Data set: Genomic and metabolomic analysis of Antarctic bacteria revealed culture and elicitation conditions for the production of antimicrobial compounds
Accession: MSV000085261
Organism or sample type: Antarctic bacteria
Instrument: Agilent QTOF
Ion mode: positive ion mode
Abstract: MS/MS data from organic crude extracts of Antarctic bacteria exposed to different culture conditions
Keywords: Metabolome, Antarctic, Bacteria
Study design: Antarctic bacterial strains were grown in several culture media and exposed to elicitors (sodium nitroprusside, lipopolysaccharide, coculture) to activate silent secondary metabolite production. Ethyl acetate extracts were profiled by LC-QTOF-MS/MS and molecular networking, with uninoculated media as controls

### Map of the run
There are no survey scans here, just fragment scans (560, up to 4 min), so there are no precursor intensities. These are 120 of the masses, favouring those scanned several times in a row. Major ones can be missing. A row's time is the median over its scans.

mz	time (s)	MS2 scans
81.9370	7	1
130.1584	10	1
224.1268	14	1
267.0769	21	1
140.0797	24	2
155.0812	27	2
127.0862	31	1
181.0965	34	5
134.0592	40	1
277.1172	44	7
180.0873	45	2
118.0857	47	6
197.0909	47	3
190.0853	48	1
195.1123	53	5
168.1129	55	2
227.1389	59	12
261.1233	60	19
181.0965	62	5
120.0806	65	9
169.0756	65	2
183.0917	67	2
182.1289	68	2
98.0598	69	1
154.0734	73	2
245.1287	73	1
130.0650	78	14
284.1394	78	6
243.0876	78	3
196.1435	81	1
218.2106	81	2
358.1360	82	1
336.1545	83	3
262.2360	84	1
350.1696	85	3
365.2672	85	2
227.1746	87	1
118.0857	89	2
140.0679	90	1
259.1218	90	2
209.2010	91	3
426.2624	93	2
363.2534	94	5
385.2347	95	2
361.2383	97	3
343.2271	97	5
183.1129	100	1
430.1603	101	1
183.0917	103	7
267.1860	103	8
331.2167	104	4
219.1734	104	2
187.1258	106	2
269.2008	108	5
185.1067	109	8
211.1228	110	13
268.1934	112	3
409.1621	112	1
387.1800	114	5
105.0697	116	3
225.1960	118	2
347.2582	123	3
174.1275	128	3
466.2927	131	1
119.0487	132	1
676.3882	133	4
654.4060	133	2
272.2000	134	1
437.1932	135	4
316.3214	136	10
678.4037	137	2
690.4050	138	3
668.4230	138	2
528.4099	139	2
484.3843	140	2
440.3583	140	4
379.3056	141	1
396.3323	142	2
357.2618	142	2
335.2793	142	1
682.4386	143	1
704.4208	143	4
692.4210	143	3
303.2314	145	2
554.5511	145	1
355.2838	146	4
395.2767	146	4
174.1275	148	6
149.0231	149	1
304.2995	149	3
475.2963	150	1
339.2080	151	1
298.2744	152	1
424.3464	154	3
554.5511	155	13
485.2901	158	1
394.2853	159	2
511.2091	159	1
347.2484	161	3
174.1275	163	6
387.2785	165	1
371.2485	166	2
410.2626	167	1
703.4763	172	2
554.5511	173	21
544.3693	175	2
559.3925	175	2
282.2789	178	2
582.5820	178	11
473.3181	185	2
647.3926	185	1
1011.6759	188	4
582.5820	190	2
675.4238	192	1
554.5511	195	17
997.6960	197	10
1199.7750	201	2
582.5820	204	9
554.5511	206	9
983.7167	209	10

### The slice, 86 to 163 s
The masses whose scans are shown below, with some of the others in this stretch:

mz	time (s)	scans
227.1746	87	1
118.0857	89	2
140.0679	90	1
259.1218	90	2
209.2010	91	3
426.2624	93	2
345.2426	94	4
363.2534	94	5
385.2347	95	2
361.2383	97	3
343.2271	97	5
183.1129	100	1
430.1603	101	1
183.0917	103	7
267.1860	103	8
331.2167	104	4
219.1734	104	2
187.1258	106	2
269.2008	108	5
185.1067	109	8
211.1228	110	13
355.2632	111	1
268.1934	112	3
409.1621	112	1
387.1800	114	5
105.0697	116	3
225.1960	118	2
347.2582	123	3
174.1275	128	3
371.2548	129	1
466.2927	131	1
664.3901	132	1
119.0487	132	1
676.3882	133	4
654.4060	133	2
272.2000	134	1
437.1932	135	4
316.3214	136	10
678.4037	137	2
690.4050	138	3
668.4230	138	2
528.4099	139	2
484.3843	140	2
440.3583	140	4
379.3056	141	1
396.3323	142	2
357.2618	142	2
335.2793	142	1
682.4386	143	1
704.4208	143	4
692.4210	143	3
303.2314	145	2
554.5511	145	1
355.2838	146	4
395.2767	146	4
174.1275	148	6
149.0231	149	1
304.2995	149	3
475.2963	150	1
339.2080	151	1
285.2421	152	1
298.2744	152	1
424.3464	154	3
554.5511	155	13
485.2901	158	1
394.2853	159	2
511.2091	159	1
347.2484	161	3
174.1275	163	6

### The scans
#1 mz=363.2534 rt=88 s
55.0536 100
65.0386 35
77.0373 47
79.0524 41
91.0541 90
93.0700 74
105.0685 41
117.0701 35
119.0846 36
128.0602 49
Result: Likely formula C22H34O4 ([M+H]+, ion C22H35O4+). Estimated probability 0.88.
Fragment ions:
- 55.0536 = C4H7+
- 65.0386 = C5H5+
- 77.0373 = C6H5+
- 79.0524 = C6H7+
- 91.0541 = C7H7+
- 93.0700 = C7H9+
- 105.0685 = C8H9+
- 117.0701 = C9H9+
- 119.0846 = C9H11+

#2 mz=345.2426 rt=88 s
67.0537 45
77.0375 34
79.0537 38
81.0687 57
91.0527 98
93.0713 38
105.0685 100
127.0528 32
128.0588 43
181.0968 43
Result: Best ion formula, uncertain: C22H33O3+. Estimated probability 0.74.
Fragment ions:
- 67.0537 = C5H7+
- 77.0375 = C6H5+
- 79.0537 = C6H7+
- 81.0687 = C6H9+
- 91.0527 = C7H7+
- 105.0685 = C8H9+
- 127.0528 = C10H7+

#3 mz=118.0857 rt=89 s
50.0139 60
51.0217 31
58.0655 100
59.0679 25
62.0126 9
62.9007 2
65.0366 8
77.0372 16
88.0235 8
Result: The ion is C5H12NO2+. A better scan would help confirm this. Estimated probability 0.94.
Fragment ions:
- 51.0217 = C4H3+
- 58.0655 = C3H8N+ (C2H4O2 lost)

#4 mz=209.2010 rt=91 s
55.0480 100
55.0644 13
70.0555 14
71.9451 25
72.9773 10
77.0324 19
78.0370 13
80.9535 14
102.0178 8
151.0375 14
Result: Best ion formula, uncertain: C13H25N2+. A better scan would help confirm this. Some main peaks are unassigned, so the spectrum may be mixed.

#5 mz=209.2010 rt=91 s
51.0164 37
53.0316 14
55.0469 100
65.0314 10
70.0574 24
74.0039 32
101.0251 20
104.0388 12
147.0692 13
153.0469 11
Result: Best ion formula, uncertain: C13H25N2+. A better scan would help confirm this. Some main peaks are unassigned, so the spectrum may be mixed.

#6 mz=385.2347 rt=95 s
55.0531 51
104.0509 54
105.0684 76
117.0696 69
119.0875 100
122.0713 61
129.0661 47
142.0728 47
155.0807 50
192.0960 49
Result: Comes out with scan 1, and the two masses fit one molecule, C22H34O4, as [M+H]+ there and [M+Na]+ here. From this scan alone: Fragments with one fitting formula: 117.0696 C9H9+, 55.0531 C4H7+.

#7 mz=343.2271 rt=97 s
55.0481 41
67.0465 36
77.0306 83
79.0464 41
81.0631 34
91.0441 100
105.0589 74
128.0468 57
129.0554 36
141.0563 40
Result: The ion is C22H31O3+. A better scan would help confirm this. Some main peaks are unassigned, so the spectrum may be mixed.

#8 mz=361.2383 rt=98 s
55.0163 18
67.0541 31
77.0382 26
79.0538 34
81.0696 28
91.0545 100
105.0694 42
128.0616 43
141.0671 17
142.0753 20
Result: Likely formula C22H32O4 ([M+H]+, ion C22H33O4+). Estimated probability 0.93.
Fragment ions:
- 55.0163 = C3H3O+
- 67.0541 = C5H7+
- 77.0382 = C6H5+
- 79.0538 = C6H7+
- 81.0696 = C6H9+
- 91.0545 = C7H7+
- 105.0694 = C8H9+

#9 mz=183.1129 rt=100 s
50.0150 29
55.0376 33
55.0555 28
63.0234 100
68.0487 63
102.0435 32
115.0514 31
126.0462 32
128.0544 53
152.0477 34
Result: Best ion formula, uncertain: C9H15N2O2+. This ion alone may not settle the call. Estimated probability 0.83.
Fragment ions:
- 55.0555 = C4H7+
- 63.0234 = C5H3+
- 68.0487 = C4H6N+
- 115.0514 = C4H7N2O2+ (C5H8 lost)

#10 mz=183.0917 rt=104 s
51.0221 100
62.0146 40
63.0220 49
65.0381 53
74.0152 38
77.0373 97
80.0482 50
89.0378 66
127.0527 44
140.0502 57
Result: Likely formula C12H10N2 ([M+H]+, ion C12H11N2+). Estimated probability 0.95.
Fragment ions:
- 51.0221 = C4H3+
- 63.0220 = C5H3+
- 65.0381 = C5H5+
- 77.0373 = C6H5+
- 80.0482 = C5H6N+
- 89.0378 = C7H5+ (C5H6N2 lost)
- 127.0527 = C10H7+ (C2H4N2 lost)
- 140.0502 = C10H6N+ (C2H5N lost)
Chance of each structure for C12H10N2 [M+H]+:
- 7% 5,10-dihydrophenazine, c1ccc2c(c1)Nc1ccccc1N2
- 5% 9H-carbazol-3-amine, Nc1ccc2[nH]c3ccccc3c2c1
- 88% other

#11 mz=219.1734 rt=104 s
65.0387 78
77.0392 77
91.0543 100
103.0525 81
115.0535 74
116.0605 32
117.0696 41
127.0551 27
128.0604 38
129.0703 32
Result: The ion is C15H23O+. Estimated probability 0.99.
Fragment ions:
- 65.0387 = C5H5+
- 77.0392 = C6H5+
- 91.0543 = C7H7+
- 103.0525 = C8H7+
- 115.0535 = C9H7+
- 117.0696 = C9H9+

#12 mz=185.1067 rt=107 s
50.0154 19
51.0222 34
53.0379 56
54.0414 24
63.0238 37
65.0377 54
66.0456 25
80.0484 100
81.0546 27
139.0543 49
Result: Likely formula C12H12N2 ([M+H]+, ion C12H13N2+). Estimated probability 0.97.
Fragment ions:
- 51.0222 = C4H3+
- 53.0379 = C4H5+
- 63.0238 = C5H3+
- 65.0377 = C5H5+
- 80.0484 = C5H6N+
- 139.0543 = C11H7+ (CH6N2 lost)

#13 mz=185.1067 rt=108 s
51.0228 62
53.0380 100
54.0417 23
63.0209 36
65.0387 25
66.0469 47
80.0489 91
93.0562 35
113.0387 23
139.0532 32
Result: Likely formula C12H12N2 ([M+H]+, ion C12H13N2+). Estimated probability 0.97.
Fragment ions:
- 51.0228 = C4H3+
- 53.0380 = C4H5+
- 65.0387 = C5H5+
- 80.0489 = C5H6N+
- 113.0387 = C9H5+ (C3H8N2 lost)
- 139.0532 = C11H7+ (CH6N2 lost)

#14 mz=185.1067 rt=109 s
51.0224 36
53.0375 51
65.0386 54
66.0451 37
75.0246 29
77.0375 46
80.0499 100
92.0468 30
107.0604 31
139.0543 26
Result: Likely formula C12H12N2 ([M+H]+, ion C12H13N2+). Estimated probability 0.97.
Fragment ions:
- 51.0224 = C4H3+
- 53.0375 = C4H5+
- 65.0386 = C5H5+
- 77.0375 = C6H5+
- 80.0499 = C5H6N+
- 107.0604 = C6H7N2+ (C6H6 lost)
- 139.0543 = C11H7+ (CH6N2 lost)

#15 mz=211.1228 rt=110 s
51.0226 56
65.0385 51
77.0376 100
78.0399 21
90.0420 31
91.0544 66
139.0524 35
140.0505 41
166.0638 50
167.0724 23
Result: Likely formula C14H14N2 ([M+H]+, ion C14H15N2+). Estimated probability 0.88.
Fragment ions:
- 51.0226 = C4H3+
- 65.0385 = C5H5+
- 77.0376 = C6H5+
- 91.0544 = C7H7+
- 139.0524 = C11H7+ (C3H8N2 lost)
- 140.0505 = C10H6N+ (C4H9N lost)
- 166.0638 = C12H8N+ (C2H7N lost)
Chance of each structure for C14H14N2 [M+H]+:
- 7% N,N-diphenylaziridin-1-amine, c1ccc(N(c2ccccc2)N2CC2)cc1
- 5% 2-ethenyl-1,1-diphenylhydrazine, C=CNN(c1ccccc1)c1ccccc1
- 88% other

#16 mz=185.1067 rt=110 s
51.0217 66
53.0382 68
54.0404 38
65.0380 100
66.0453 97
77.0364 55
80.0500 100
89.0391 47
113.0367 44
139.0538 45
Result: Likely formula C12H12N2 ([M+H]+, ion C12H13N2+). Estimated probability 0.99.
Fragment ions:
- 51.0217 = C4H3+
- 53.0382 = C4H5+
- 65.0380 = C5H5+
- 80.0500 = C5H6N+
- 89.0391 = C7H5+ (C5H8N2 lost)
- 113.0367 = C9H5+ (C3H8N2 lost)
- 139.0538 = C11H7+ (CH6N2 lost)

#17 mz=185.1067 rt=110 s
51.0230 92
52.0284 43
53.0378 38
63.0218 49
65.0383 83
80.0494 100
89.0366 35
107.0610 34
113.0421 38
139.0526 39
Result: Likely formula C12H12N2 ([M+H]+, ion C12H13N2+). Estimated probability 0.96.
Fragment ions:
- 51.0230 = C4H3+
- 53.0378 = C4H5+
- 63.0218 = C5H3+
- 65.0383 = C5H5+
- 80.0494 = C5H6N+
- 107.0610 = C6H7N2+ (C6H6 lost)
- 139.0526 = C11H7+ (CH6N2 lost)

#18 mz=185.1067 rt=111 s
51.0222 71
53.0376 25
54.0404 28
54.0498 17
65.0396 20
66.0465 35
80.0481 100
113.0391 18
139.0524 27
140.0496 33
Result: Likely formula C12H12N2 ([M+H]+, ion C12H13N2+). Estimated probability 0.96.
Fragment ions:
- 51.0222 = C4H3+
- 53.0376 = C4H5+
- 65.0396 = C5H5+
- 80.0481 = C5H6N+
- 113.0391 = C9H5+ (C3H8N2 lost)
- 139.0524 = C11H7+ (CH6N2 lost)
- 140.0496 = C10H6N+ (C2H7N lost)

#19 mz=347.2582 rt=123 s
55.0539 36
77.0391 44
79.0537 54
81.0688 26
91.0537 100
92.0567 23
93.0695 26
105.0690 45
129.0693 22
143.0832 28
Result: The ion is C22H35O3+. Estimated probability 1.00.
Fragment ions:
- 55.0539 = C4H7+
- 77.0391 = C6H5+
- 79.0537 = C6H7+
- 81.0688 = C6H9+
- 91.0537 = C7H7+
- 93.0695 = C7H9+
- 105.0690 = C8H9+
- 129.0693 = C10H9+
Chance of each structure:
- 14% 15(R)-15-methyl Prostaglandin F2-alpha methyl ester, CCCCCC(C)(O)C=CC1C(O)CC(O)C1CC=CCCCC(=O)OC as [M+H-2H2O]+
- 4% Carbaprostacyclin methyl ester, CCCCCC(O)C=CC1C(O)CC2CC(=CCCCC(=O)OC)CC21 as [M+H-H2O]+
- 82% other

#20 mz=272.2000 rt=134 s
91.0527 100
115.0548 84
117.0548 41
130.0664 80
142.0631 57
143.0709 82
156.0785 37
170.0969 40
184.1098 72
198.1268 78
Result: Best ion formula, uncertain: C18H26NO+. Estimated probability 0.59.
Fragment ions:
- 91.0527 = C7H7+
- 115.0548 = C9H7+
- 142.0631 = C10H8N+
- 170.0969 = C12H12N+
- 184.1098 = C13H14N+ (C5H12O lost)
- 198.1268 = C14H16N+ (C4H10O lost)
Chance of each structure for C18H25NO [M+H]+:
- 38% 8-indol-1-yl-2,6-dimethyloct-7-en-2-ol, CC(C=Cn1ccc2ccccc21)CCCC(C)(C)O
- 62% other

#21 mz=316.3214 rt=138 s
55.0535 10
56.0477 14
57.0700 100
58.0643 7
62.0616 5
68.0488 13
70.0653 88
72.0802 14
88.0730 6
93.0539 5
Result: Tentatively 2-[2-hydroxyethyl(pentadecyl)amino]ethanol, CCCCCCCCCCCCCCCN(CCO)CCO or a related isomer (C19H41NO2, [M+H]+). Estimated probability 0.55. Class: Organonitrogen compounds.
Fragment ions:
- 55.0535 = C4H7+
- 56.0477 = C3H6N+
- 57.0700 = C4H9+
- 58.0643 = C3H8N+
- 68.0488 = C4H6N+
- 70.0653 = C4H8N+
- 72.0802 = C4H10N+

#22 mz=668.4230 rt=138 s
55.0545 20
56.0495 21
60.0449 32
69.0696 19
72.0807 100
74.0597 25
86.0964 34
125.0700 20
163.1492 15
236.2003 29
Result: Best ion formula, uncertain: C33H58N5O9+. Estimated probability 0.68.
Fragment ions:
- 55.0545 = C4H7+
- 56.0495 = C3H6N+
- 60.0449 = C2H6NO+
- 69.0696 = C5H9+
- 72.0807 = C4H10N+
- 74.0597 = C3H8NO+
- 86.0964 = C5H12N+
- 125.0700 = C6H9N2O+
- 163.1492 = C12H19+
- 236.2003 = C15H26NO+
Chance of each structure for C33H57N5O9 [M+H]+:
- 30% Stephensiolide F, CCCCCCC=CCCCC(=O)NC1C(=O)NC(CO)C(=O)NC(CO)C(=O)NC(C(C)C)C(=O)NC(C(C)CC)C(=O)OC1C
- 70% other

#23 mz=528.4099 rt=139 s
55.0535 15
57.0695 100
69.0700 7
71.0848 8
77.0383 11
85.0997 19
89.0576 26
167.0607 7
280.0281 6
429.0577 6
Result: Tentatively CCCCCCCCCCOCCOCCOCCOCCOCCOCCOCCOCCO or a related isomer (C26H54O9, [M+NH4]+). Estimated probability 0.59. Class: Organooxygen compounds.
Fragment ions:
- 55.0535 = C4H7+
- 57.0695 = C4H9+
- 69.0700 = C5H9+
- 71.0848 = C5H11+
- 77.0383 = C6H5+
- 85.0997 = C6H13+

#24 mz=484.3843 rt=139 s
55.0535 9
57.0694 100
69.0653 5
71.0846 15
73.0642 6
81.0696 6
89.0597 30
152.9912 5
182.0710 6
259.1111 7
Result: Likely formula C24H50O8 ([M+NH4]+, ion C24H54NO8+). Estimated probability 0.89. Class: Organooxygen compounds.
Fragment ions:
- 55.0535 = C4H7+
- 57.0694 = C4H9+
- 71.0846 = C5H11+
- 73.0642 = C4H9O+
- 81.0696 = C6H9+
- 89.0597 = C4H9O2+
Chance of each structure for C24H50O8 [M+NH4]+:
- 50% CCCCCCCCCCOCCOCCOCCOCCOCCOCCOCCO
- 5% CC(C)CCCCCCCOCCOCCOCCOCCOCCOCCOCCO
- 4% CCCCCCCCOCCOCCOCCOCCOCCOCCOCCOCC
- 41% other

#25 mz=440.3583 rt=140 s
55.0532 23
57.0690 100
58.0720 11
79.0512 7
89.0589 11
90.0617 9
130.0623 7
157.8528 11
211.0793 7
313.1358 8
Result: Likely formula C22H46O7 ([M+NH4]+, ion C22H50NO7+). Estimated probability 0.81. Class: Organooxygen compounds.
Fragment ions:
- 55.0532 = C4H7+
- 57.0690 = C4H9+
- 89.0589 = C4H9O2+
- 211.0793 = C7H15O7+
Chance of each structure for C22H46O7 [M+NH4]+:
- 50% CCCCCCCCCCOCCOCCOCCOCCOCCOCCO
- 50% other

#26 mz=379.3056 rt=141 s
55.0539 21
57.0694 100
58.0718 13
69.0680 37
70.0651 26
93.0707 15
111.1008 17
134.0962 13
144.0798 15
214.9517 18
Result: Fragments with one fitting formula: 134.0962 C9H12N+, 93.0707 C7H9+, 70.0651 C4H8N+, 57.0694 C4H9+, 55.0539 C4H7+. Often a marker: 70.0651 (proline immonium); isomers are possible.

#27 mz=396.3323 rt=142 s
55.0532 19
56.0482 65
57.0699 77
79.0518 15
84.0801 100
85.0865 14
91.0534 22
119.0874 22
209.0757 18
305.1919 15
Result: Best ion formula, uncertain: C20H46NO6+. Estimated probability 0.76. Class: Organooxygen compounds. A better scan would help confirm this.
Fragment ions:
- 55.0532 = C4H7+
- 57.0699 = C4H9+
- 91.0534 = C7H7+

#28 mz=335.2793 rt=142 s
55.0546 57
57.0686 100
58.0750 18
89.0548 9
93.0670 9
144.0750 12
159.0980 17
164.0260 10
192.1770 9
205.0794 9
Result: Likely formula C18H38O5 ([M+H]+, ion C18H39O5+). Estimated probability 0.92. Class: Organooxygen compounds. A better scan would help confirm this.
Fragment ions:
- 55.0546 = C4H7+
- 57.0686 = C4H9+
Chance of each structure for C18H38O5 [M+H]+:
- 42% 2-[2-[2-(2-decoxyethoxy)ethoxy]ethoxy]ethanol, CCCCCCCCCCOCCOCCOCCOCCO
- 5% 2-[2-[2-[2-(3-methylnonoxy)ethoxy]ethoxy]ethoxy]ethanol, CCCCCCC(C)CCOCCOCCOCCOCCO
- 53% other

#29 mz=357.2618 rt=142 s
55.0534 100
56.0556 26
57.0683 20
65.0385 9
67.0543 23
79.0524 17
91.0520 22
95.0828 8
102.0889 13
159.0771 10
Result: Elutes with scan 28, and together they fit one molecule, C18H38O5, as [M+H]+ there and [M+Na]+ here. Without that clue: The ion is C20H37O5+. A better scan would help confirm this. Estimated probability 0.90.
Fragment ions:
- 55.0534 = C4H7+
- 57.0683 = C4H9+
- 65.0385 = C5H5+
- 67.0543 = C5H7+
- 79.0524 = C6H7+

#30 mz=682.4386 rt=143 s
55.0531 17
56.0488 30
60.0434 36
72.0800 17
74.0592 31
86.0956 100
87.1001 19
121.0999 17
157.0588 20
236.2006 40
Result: Best ion formula, uncertain: C34H60N5O9+. Estimated probability 0.56.
Fragment ions:
- 55.0531 = C4H7+
- 56.0488 = C3H6N+
- 60.0434 = C2H6NO+
- 72.0800 = C4H10N+
- 74.0592 = C3H8NO+
- 86.0956 = C5H12N+
- 121.0999 = C9H13+
- 236.2006 = C15H26NO+
Chance of each structure for C34H59N5O9 [M+H]+:
- 9% CCCCCCC=CCCCC(=O)NC1C(=O)NC(CO)C(=O)NC(CO)C(=O)NC(C(C)CC)C(=O)NC(C(C)CC)C(=O)OC1C (in silico)
- 3% Stephensiolide H, CCCCCCCC=CCCCC(=O)NC1C(=O)NC(CO)C(=O)NC(CO)C(=O)NC(C(C)C)C(=O)NC(C(C)CC)C(=O)OC1C
- 88% other

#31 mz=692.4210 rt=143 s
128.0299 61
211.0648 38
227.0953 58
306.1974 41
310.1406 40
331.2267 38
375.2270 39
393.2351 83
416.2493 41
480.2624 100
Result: Likely formula C33H59N5O9 ([M+Na]+, ion C33H59N5NaO9+). A better scan would help confirm this. Estimated probability 0.77.
Fragment ions:
- 211.0648 = C4H11N4O6+
- 306.1974 = C20H24N3+
- 331.2267 = C21H31O3+

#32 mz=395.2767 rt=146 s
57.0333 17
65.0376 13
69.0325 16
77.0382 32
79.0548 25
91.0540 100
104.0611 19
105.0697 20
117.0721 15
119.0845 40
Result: Fragments with one fitting formula: 105.0697 C8H9+, 79.0548 C6H7+, 57.0333 C3H5O+.

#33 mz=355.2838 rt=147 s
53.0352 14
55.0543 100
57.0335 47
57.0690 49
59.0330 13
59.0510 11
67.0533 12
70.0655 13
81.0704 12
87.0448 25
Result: Fragments with one fitting formula: 87.0448 C4H7O2+, 81.0704 C6H9+, 70.0655 C4H8N+, 57.0690 C4H9+, 57.0335 C3H5O+, 55.0543 C4H7+. Tentative formulas, best first: C22H35N4+, score 0.11.

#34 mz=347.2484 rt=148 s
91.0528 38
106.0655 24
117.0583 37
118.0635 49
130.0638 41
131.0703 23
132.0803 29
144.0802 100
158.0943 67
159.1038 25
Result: Best ion formula, uncertain: C24H31N2+. Estimated probability 0.57.
Fragment ions:
- 91.0528 = C7H7+
- 106.0655 = C7H8N+
- 118.0635 = C8H8N+
- 130.0638 = C9H8N+
- 132.0803 = C9H10N+
- 144.0802 = C10H10N+
- 158.0943 = C11H12N+
Chance of each structure for C24H30N2 [M+H]+:
- 16% CC1=CC(C)(C)Nc2ccc(C3(C)CC(C)(C)Nc4ccccc43)cc21
- 84% other

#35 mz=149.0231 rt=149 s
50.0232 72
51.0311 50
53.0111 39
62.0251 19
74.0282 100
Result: Best ion formula, uncertain: C8H5O3+. Some main peaks are unassigned, so the spectrum may be mixed.

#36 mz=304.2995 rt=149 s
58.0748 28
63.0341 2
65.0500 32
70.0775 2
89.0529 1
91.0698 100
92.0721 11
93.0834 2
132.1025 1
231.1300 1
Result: The ion is C21H38N+. Some main peaks are unassigned, so the spectrum may be mixed.

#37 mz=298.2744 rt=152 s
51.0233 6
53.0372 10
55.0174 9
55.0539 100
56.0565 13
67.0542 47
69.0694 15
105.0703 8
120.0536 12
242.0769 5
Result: Best ion formula, uncertain: C18H36NO2+. Estimated probability 0.75.
Fragment ions:
- 51.0233 = C4H3+
- 53.0372 = C4H5+
- 55.0174 = C3H3O+
- 55.0539 = C4H7+
- 67.0542 = C5H7+
- 69.0694 = C5H9+
- 105.0703 = C8H9+

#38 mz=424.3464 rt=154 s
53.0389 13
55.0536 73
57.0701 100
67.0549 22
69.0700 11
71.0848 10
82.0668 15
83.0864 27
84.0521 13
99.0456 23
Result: Fragments with one fitting formula: 83.0864 C6H11+, 71.0848 C5H11+, 69.0700 C5H9+, 67.0549 C5H7+, 57.0701 C4H9+, 55.0536 C4H7+, 53.0389 C4H5+.

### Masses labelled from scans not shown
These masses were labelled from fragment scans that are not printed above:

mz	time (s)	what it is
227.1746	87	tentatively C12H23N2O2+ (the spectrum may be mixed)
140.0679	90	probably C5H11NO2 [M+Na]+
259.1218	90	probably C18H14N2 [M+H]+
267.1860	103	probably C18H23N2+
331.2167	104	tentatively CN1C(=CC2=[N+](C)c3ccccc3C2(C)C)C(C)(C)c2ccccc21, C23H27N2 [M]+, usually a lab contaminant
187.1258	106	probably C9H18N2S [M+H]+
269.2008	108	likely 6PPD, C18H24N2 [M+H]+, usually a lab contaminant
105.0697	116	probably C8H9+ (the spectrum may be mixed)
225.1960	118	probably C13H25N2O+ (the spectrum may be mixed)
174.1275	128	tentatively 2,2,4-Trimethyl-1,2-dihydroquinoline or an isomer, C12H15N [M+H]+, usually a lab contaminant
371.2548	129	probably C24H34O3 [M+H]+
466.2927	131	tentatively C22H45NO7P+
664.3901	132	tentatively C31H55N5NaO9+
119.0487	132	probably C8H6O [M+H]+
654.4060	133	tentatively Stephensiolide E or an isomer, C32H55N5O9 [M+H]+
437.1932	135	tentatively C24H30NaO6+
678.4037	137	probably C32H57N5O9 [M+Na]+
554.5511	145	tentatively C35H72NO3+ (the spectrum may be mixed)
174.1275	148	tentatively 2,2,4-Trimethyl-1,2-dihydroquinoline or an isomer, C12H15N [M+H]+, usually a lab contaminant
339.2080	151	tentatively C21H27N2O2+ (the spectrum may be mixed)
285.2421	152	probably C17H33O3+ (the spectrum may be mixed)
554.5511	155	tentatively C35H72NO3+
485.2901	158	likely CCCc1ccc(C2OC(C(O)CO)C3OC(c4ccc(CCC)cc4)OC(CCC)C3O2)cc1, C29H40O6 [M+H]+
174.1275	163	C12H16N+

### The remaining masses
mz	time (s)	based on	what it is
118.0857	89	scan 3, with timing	probably [M+H]+ of the molecule that gives 140.0679 (C5H11NO2)
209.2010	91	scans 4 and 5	tentatively C13H25N2+ (the spectrum may be mixed)
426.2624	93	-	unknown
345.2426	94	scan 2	tentatively C22H33O3+
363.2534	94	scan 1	probably C22H34O4 [M+H]+
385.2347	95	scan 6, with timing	probably [M+Na]+ of the molecule that gives 363.2534 (C22H34O4)
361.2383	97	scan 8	probably C22H32O4 [M+H]+
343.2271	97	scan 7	probably C22H31O3+ (the spectrum may be mixed)
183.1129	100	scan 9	tentatively C9H15N2O2+
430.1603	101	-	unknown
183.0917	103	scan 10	probably C12H10N2 [M+H]+
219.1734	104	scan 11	C15H23O+
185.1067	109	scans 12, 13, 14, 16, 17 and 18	probably C12H12N2 [M+H]+
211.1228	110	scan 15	probably C14H14N2 [M+H]+
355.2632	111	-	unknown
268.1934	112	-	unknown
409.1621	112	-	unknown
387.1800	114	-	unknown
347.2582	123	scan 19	C22H35O3+
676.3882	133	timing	probably [M+Na]+ of the molecule that gives 654.4060 (tentatively Stephensiolide E or an isomer)
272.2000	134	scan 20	tentatively C18H26NO+
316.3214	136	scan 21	tentatively 2-[2-hydroxyethyl(pentadecyl)amino]ethanol or an isomer, C19H41NO2 [M+H]+, usually a lab contaminant
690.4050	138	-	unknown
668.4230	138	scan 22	tentatively C33H58N5O9+
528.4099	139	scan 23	tentatively CCCCCCCCCCOCCOCCOCCOCCOCCOCCOCCOCCO or an isomer, C26H54O9 [M+NH4]+, usually a lab contaminant
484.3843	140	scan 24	probably C24H50O8 [M+NH4]+
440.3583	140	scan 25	probably C22H46O7 [M+NH4]+
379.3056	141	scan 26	unknown
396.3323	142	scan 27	tentatively C20H46NO6+
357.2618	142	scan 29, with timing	probably C20H37O5+, though it may just be [M+Na]+ of the molecule that gives 335.2793 (C18H38O5)
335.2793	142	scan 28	probably C18H38O5 [M+H]+
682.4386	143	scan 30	tentatively C34H60N5O9+
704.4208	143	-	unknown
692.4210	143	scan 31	probably C33H59N5O9 [M+Na]+
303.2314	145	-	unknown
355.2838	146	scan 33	unknown
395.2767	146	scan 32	unknown
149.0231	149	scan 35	tentatively C8H5O3+ (the spectrum may be mixed)
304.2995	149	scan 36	probably C21H38N+ (the spectrum may be mixed)
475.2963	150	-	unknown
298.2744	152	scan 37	tentatively C18H36NO2+
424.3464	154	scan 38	unknown
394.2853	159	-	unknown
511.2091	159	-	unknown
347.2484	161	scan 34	tentatively C24H31N2+

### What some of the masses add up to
- At 90 s, 2 masses probably come from one molecule, C5H11NO2: 140.0679 [M+Na]+ and 118.0857 [M+H]+.
- At 94 s, 2 masses probably come from one molecule, C22H34O4: 363.2534 [M+H]+ and 385.2347 [M+Na]+.
- At 133 s, 2 masses probably come from one molecule, tentatively Stephensiolide E or an isomer (C32H55N5O9): 654.4060 [M+H]+ and 676.3882 [M+Na]+.